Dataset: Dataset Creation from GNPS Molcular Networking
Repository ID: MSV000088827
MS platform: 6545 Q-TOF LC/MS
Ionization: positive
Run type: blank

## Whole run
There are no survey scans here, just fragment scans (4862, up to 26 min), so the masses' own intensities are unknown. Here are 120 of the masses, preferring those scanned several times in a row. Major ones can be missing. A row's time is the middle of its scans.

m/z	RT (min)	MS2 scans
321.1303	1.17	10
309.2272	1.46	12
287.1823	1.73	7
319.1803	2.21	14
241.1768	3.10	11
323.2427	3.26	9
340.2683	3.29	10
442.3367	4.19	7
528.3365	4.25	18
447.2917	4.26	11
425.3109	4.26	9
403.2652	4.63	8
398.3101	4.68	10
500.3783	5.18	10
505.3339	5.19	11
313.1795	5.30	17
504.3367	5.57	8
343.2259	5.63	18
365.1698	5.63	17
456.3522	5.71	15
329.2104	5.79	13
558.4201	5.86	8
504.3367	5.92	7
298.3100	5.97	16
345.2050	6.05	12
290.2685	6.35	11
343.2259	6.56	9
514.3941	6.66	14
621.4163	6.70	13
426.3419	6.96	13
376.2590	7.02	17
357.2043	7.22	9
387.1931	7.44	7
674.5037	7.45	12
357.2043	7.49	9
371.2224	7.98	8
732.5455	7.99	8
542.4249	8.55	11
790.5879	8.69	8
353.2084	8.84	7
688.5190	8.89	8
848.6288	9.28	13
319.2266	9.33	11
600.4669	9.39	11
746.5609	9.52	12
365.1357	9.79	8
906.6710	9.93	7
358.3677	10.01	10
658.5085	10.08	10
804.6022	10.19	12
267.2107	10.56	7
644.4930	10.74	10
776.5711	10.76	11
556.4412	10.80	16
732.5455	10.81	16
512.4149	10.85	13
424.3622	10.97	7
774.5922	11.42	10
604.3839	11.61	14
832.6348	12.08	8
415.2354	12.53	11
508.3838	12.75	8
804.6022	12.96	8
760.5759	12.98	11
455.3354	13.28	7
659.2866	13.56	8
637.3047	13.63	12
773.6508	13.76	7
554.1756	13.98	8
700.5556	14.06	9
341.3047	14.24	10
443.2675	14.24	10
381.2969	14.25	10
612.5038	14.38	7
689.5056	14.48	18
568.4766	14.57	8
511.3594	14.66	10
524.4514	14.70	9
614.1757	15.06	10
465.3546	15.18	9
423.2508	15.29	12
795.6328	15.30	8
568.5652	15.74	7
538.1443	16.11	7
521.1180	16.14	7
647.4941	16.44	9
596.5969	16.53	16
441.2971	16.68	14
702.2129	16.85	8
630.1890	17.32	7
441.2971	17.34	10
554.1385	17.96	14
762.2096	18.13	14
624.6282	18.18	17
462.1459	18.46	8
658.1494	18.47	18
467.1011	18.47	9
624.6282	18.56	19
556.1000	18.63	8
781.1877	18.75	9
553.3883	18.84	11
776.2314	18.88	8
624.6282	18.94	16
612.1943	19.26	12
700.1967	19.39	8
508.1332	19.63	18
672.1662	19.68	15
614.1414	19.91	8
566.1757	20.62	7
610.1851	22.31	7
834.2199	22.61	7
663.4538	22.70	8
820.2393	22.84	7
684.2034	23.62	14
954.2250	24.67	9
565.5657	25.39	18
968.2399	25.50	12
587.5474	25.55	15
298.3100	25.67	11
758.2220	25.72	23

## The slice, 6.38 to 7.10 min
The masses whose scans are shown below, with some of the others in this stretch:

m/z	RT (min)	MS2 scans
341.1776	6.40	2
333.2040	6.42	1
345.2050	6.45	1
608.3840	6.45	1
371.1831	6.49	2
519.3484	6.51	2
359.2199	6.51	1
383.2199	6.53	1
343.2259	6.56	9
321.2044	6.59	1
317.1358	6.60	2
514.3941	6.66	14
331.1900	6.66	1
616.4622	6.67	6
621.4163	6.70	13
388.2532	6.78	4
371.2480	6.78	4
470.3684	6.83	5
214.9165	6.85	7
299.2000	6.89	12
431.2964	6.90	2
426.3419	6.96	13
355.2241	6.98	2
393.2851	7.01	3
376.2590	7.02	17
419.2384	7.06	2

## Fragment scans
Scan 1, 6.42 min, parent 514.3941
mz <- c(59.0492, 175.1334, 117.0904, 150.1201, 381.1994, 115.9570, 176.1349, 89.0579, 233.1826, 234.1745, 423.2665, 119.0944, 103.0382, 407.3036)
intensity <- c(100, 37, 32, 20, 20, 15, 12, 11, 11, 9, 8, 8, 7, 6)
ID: Likely formula C25H52O9 ([M+NH4]+, ion C25H56NO9+). Likely class: Organooxygen compounds. This scan alone may not settle the call.
Chance of each structure for C25H52O9 [M+NH4]+: COC(C)COC(C)COC(C)COC(C)COC(C)COC(C)COC(C)COC(C)CO: 0.14; COCC(C)OCC(C)OCC(C)OCC(C)OCC(C)OCC(C)OCC(C)OCC(C)O: 0.07; other: 0.79

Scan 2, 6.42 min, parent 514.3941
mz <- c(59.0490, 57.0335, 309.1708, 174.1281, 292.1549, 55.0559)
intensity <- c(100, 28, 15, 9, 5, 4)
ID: Likely formula C25H52O9 ([M+NH4]+, ion C25H56NO9+). Likely class: Organooxygen compounds. This scan alone may not settle the call.
Chance of each structure for C25H52O9 [M+NH4]+: COC(C)COC(C)COC(C)COC(C)COC(C)COC(C)COC(C)COC(C)CO: 0.14; COCC(C)OCC(C)OCC(C)OCC(C)OCC(C)OCC(C)OCC(C)OCC(C)O: 0.07; other: 0.79

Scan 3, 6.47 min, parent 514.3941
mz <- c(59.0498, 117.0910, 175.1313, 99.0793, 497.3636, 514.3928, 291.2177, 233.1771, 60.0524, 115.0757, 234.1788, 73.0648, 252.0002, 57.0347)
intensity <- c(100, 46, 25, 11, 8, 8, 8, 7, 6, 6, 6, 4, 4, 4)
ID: Likely formula C25H52O9 ([M+NH4]+, ion C25H56NO9+). Likely class: Organooxygen compounds. This scan alone may not settle the call.
Chance of each structure for C25H52O9 [M+NH4]+: COC(C)COC(C)COC(C)COC(C)COC(C)COC(C)COC(C)COC(C)CO: 0.14; COCC(C)OCC(C)OCC(C)OCC(C)OCC(C)OCC(C)OCC(C)OCC(C)O: 0.07; other: 0.79

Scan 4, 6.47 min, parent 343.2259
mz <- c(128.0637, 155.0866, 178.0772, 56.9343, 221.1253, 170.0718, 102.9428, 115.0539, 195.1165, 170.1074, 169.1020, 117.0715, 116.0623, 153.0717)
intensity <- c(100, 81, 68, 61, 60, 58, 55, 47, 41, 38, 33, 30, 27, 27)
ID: Ion formula C22H31O3+; adduct and structure open. This scan alone may not settle the call.

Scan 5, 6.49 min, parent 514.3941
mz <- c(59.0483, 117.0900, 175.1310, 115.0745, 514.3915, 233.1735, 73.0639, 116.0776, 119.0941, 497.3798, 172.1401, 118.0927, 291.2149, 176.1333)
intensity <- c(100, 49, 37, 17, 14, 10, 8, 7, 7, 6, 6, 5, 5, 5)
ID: Likely formula C25H52O9 ([M+NH4]+, ion C25H56NO9+). Likely class: Organooxygen compounds. This scan alone may not settle the call.
Chance of each structure for C25H52O9 [M+NH4]+: COC(C)COC(C)COC(C)COC(C)COC(C)COC(C)COC(C)COC(C)CO: 0.14; COCC(C)OCC(C)OCC(C)OCC(C)OCC(C)OCC(C)OCC(C)OCC(C)O: 0.07; other: 0.79

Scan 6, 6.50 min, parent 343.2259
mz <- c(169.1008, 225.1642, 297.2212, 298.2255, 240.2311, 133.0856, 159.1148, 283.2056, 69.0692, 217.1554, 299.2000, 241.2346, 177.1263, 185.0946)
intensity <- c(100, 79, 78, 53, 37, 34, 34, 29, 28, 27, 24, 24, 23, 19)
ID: Ion formula C22H31O3+; adduct and structure open.

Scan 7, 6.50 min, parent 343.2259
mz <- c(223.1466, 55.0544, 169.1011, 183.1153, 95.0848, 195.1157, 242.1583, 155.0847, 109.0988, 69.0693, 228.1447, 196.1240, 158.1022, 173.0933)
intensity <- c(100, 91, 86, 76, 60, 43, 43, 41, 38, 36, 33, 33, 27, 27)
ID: Ion formula C22H31O3+; adduct and structure open.

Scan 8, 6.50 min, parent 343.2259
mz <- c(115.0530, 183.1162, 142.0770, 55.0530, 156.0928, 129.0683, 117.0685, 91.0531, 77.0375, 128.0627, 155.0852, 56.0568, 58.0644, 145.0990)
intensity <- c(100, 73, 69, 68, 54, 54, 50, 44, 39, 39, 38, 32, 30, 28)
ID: Assigned ions: 183.1162 C14H15+, 91.0531 C7H7+, 77.0375 C6H5+. Ion formula probably C22H31O3+.

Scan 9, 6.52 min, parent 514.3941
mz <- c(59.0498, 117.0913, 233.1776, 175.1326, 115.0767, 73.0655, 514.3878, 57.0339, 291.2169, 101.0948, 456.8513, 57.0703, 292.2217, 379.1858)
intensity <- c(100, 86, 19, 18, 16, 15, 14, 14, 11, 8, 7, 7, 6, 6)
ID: Likely formula C25H52O9 ([M+NH4]+, ion C25H56NO9+). Likely class: Organooxygen compounds. This scan alone may not settle the call.
Chance of each structure for C25H52O9 [M+NH4]+: COC(C)COC(C)COC(C)COC(C)COC(C)COC(C)COC(C)COC(C)CO: 0.14; COCC(C)OCC(C)OCC(C)OCC(C)OCC(C)OCC(C)OCC(C)OCC(C)O: 0.07; other: 0.79

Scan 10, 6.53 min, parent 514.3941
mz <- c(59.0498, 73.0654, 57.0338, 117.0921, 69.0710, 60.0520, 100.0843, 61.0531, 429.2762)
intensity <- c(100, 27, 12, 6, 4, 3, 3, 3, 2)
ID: Likely formula C25H52O9 ([M+NH4]+, ion C25H56NO9+). Likely class: Organooxygen compounds.
Chance of each structure for C25H52O9 [M+NH4]+: COC(C)COC(C)COC(C)COC(C)COC(C)COC(C)COC(C)COC(C)CO: 0.16; COCC(C)OCC(C)OCC(C)OCC(C)OCC(C)OCC(C)OCC(C)OCC(C)O: 0.09; other: 0.75

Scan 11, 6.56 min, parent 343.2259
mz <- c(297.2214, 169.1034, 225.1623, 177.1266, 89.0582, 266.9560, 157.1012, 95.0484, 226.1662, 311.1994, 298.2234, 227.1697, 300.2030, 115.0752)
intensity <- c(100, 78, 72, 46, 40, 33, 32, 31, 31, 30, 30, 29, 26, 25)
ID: Ion formula C22H31O3+; adduct and structure open.
Chance of each structure for C22H32O4 [M+H-H2O]+: CC(=O)C1(O)CCC2C3CC=C4CC(OC=O)CCC4(C)C3CCC21C: 0.18; other: 0.82

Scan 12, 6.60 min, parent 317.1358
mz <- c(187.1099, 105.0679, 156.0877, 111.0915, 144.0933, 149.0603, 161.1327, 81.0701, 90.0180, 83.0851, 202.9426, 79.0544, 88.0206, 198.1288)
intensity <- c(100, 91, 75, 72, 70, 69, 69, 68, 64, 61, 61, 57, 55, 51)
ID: Ion formula probably C16H22NaO5+.

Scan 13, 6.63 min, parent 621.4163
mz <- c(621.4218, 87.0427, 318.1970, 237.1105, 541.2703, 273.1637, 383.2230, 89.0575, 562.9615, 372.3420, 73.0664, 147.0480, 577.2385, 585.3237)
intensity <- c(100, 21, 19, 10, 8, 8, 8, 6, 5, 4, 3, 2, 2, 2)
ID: Ion formula C30H62NaO11+; adduct and structure open. This ion alone may not settle the call.

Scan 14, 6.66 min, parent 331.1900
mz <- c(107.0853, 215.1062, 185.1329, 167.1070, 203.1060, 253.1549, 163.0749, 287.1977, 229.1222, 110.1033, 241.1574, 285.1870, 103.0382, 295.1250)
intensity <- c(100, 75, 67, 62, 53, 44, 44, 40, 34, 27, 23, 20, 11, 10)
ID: Likely formula C20H26O4 ([M+H]+, ion C20H27O4+).
Chance of each structure for C20H26O4 [M+H]+: Carnosol, CC(C)c1cc2c(c(O)c1O)C13CCCC(C)(C)C1CC2OC3=O: 0.11; CC1C2=CC(=O)OC2=CC2C1CCC1C(C)(C(=O)O)CCCC21C: 0.05; CC(C)C1=CC(=O)C2=C(CCC3C(C)(C(=O)O)CCCC23C)C1=O: 0.05; C=C1CCC2C(C)(C(=O)O)CCCC2(C)C1C=C1OC(=O)C=C1C: 0.04; other: 0.75

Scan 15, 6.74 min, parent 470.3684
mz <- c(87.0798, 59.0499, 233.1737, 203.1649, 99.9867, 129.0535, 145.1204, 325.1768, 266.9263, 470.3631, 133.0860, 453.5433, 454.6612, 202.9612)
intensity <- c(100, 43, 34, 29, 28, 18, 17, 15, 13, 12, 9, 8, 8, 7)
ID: By mass alone: 133.0860 C6H13O3+, 59.0499 C3H7O+.

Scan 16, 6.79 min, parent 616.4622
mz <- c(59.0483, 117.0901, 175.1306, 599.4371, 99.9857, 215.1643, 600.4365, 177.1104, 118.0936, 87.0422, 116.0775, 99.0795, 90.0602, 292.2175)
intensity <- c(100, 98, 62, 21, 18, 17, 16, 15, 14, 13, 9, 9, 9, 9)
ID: Losses from the precursor: NH3 to 599.4371. Assigned product ions: 599.4371 C30H63O11+, 117.0901 C6H13O2+, 59.0483 C3H7O+. [M+NH4]+ of C30H62O11, probably PPG (10), CC(O)COC(C)COC(C)COC(C)COC(C)COC(C)COC(C)COC(C)COC(C)COC(C)CO. Likely class: Organooxygen compounds.
Chance of each structure for C30H62O11 [M+NH4]+: PPG (10), CC(O)COC(C)COC(C)COC(C)COC(C)COC(C)COC(C)COC(C)COC(C)COC(C)CO: 0.83; other: 0.17

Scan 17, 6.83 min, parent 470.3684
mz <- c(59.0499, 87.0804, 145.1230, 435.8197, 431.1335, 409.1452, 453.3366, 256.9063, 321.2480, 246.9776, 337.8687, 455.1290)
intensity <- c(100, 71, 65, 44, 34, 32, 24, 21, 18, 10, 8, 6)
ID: By mass alone: 145.1230 C8H17O2+, 59.0499 C3H7O+. Formula candidates: C27H52NO3S+ 0.13.

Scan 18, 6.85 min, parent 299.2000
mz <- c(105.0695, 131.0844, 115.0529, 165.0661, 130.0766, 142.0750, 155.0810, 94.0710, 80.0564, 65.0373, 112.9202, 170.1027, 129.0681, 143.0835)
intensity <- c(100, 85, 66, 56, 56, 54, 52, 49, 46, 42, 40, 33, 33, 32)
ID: Ion formula C20H27O2+; adduct and structure open.

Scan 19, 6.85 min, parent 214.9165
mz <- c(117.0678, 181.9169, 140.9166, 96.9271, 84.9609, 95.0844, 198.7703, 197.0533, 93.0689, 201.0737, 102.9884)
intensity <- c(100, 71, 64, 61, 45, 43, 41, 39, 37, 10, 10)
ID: Likely inorganic or metal-containing ion. This scan alone may not settle the call.

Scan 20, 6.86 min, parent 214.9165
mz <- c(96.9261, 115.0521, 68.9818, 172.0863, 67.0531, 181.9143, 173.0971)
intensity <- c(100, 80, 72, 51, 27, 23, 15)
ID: Likely inorganic or metal-containing ion. This scan alone may not settle the call.

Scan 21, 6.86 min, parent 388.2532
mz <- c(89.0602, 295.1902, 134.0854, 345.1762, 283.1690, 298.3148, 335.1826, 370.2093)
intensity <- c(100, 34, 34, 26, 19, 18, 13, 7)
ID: Ion formula probably C16H38NO9+. This scan alone may not settle the call. Much of the strong signal is not assigned to this ion.

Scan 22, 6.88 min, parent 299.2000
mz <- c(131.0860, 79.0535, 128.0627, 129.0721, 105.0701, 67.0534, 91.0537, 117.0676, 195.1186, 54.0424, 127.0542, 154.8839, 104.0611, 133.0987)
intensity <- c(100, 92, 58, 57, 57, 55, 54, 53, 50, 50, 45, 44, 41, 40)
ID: Ion formula C20H27O2+; adduct and structure open.

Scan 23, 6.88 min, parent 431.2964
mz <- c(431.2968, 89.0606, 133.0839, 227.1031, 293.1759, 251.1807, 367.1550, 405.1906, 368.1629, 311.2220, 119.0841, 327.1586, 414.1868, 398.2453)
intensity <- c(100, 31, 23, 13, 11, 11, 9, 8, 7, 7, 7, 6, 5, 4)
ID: Ion formula C21H44NaO7+; adduct and structure open. This ion alone may not settle the call.

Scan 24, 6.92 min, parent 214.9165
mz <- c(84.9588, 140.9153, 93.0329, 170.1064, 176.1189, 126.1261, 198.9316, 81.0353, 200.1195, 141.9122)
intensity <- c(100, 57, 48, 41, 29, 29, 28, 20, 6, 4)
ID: Likely inorganic or metal-containing ion. This scan alone may not settle the call.

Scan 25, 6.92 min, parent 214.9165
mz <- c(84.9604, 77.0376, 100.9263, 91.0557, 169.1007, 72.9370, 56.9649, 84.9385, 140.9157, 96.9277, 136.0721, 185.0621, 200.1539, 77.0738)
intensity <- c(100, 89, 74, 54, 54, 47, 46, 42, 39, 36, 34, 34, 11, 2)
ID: Likely inorganic or metal-containing ion. This scan alone may not settle the call.

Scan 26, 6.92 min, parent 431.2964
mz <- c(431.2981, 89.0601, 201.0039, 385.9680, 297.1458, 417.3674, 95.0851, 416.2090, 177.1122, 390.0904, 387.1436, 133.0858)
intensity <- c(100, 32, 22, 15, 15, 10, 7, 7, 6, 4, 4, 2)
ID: Ion formula C21H44NaO7+; adduct and structure open. This ion alone may not settle the call.

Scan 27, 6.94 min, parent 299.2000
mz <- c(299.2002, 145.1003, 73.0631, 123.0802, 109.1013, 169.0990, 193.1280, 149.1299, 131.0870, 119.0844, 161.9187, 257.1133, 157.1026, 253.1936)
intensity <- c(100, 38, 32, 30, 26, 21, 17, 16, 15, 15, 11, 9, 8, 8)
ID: Losses from the precursor: CH2O2 to 253.1936. Ion formula C20H27O2+; adduct and structure open.

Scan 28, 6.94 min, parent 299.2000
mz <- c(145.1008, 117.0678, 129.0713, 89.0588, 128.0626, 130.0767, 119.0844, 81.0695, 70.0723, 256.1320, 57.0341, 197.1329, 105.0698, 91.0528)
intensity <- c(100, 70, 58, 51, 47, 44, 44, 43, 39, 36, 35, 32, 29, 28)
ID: Ion formula C20H27O2+; adduct and structure open.

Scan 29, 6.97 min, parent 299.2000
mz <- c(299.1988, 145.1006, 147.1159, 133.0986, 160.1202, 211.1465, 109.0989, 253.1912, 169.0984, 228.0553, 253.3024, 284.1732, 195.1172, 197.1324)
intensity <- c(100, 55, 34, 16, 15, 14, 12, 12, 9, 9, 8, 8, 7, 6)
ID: Fragments: 147.1159 C11H15+, 145.1006 C11H13+. Ion formula C20H27O2+; adduct and structure open.

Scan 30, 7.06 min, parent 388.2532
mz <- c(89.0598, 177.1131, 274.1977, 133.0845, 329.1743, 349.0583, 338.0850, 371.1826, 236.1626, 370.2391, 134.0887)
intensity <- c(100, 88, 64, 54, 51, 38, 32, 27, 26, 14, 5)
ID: [M+NH4]+ of C16H34O9, probably Octaethylene glycol, OCCOCCOCCOCCOCCOCCOCCOCCO.

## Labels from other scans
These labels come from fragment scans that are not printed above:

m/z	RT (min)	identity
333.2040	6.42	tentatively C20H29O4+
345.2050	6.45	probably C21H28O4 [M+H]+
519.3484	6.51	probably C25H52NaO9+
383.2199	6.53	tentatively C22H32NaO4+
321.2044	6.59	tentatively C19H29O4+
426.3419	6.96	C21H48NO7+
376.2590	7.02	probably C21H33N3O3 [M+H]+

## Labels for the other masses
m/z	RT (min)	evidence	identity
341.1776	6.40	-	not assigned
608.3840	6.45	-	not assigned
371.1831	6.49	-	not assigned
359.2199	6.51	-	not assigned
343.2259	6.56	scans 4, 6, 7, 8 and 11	probably C22H31O3+
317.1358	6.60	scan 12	tentatively C16H22NaO5+
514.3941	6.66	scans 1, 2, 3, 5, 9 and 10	probably C25H52O9 [M+NH4]+
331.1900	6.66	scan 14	probably C20H26O4 [M+H]+
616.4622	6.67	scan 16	likely PPG (10), C30H62O11 [M+NH4]+, usually a lab contaminant
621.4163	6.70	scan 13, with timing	probably [M+Na]+ of the molecule that gives 616.4622 (likely PPG (10)), usually a lab contaminant
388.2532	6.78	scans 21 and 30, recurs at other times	likely Octaethylene glycol, C16H34O9 [M+NH4]+, usually a lab contaminant (perhaps background, or a peak's tail)
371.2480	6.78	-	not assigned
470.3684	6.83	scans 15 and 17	not assigned
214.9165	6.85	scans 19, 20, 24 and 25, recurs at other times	probably an inorganic or metal-containing ion (perhaps background, or a peak's tail)
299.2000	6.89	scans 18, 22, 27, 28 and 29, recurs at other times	probably C20H27O2+ (perhaps background, or a peak's tail)
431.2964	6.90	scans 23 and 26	probably C21H44NaO7+
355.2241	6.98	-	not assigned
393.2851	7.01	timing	probably [M+NH4]+ of the molecule that gives 376.2590 (C21H33N3O3)
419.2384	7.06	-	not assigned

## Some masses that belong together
- At 6.67 min, 2 masses probably come from one molecule, likely PPG (10) (C30H62O11), usually a lab contaminant: 616.4622 [M+NH4]+ and 621.4163 [M+Na]+.
- At 7.02 min, 2 masses probably come from one molecule, C21H33N3O3: 376.2590 [M+H]+ and 393.2851 [M+NH4]+.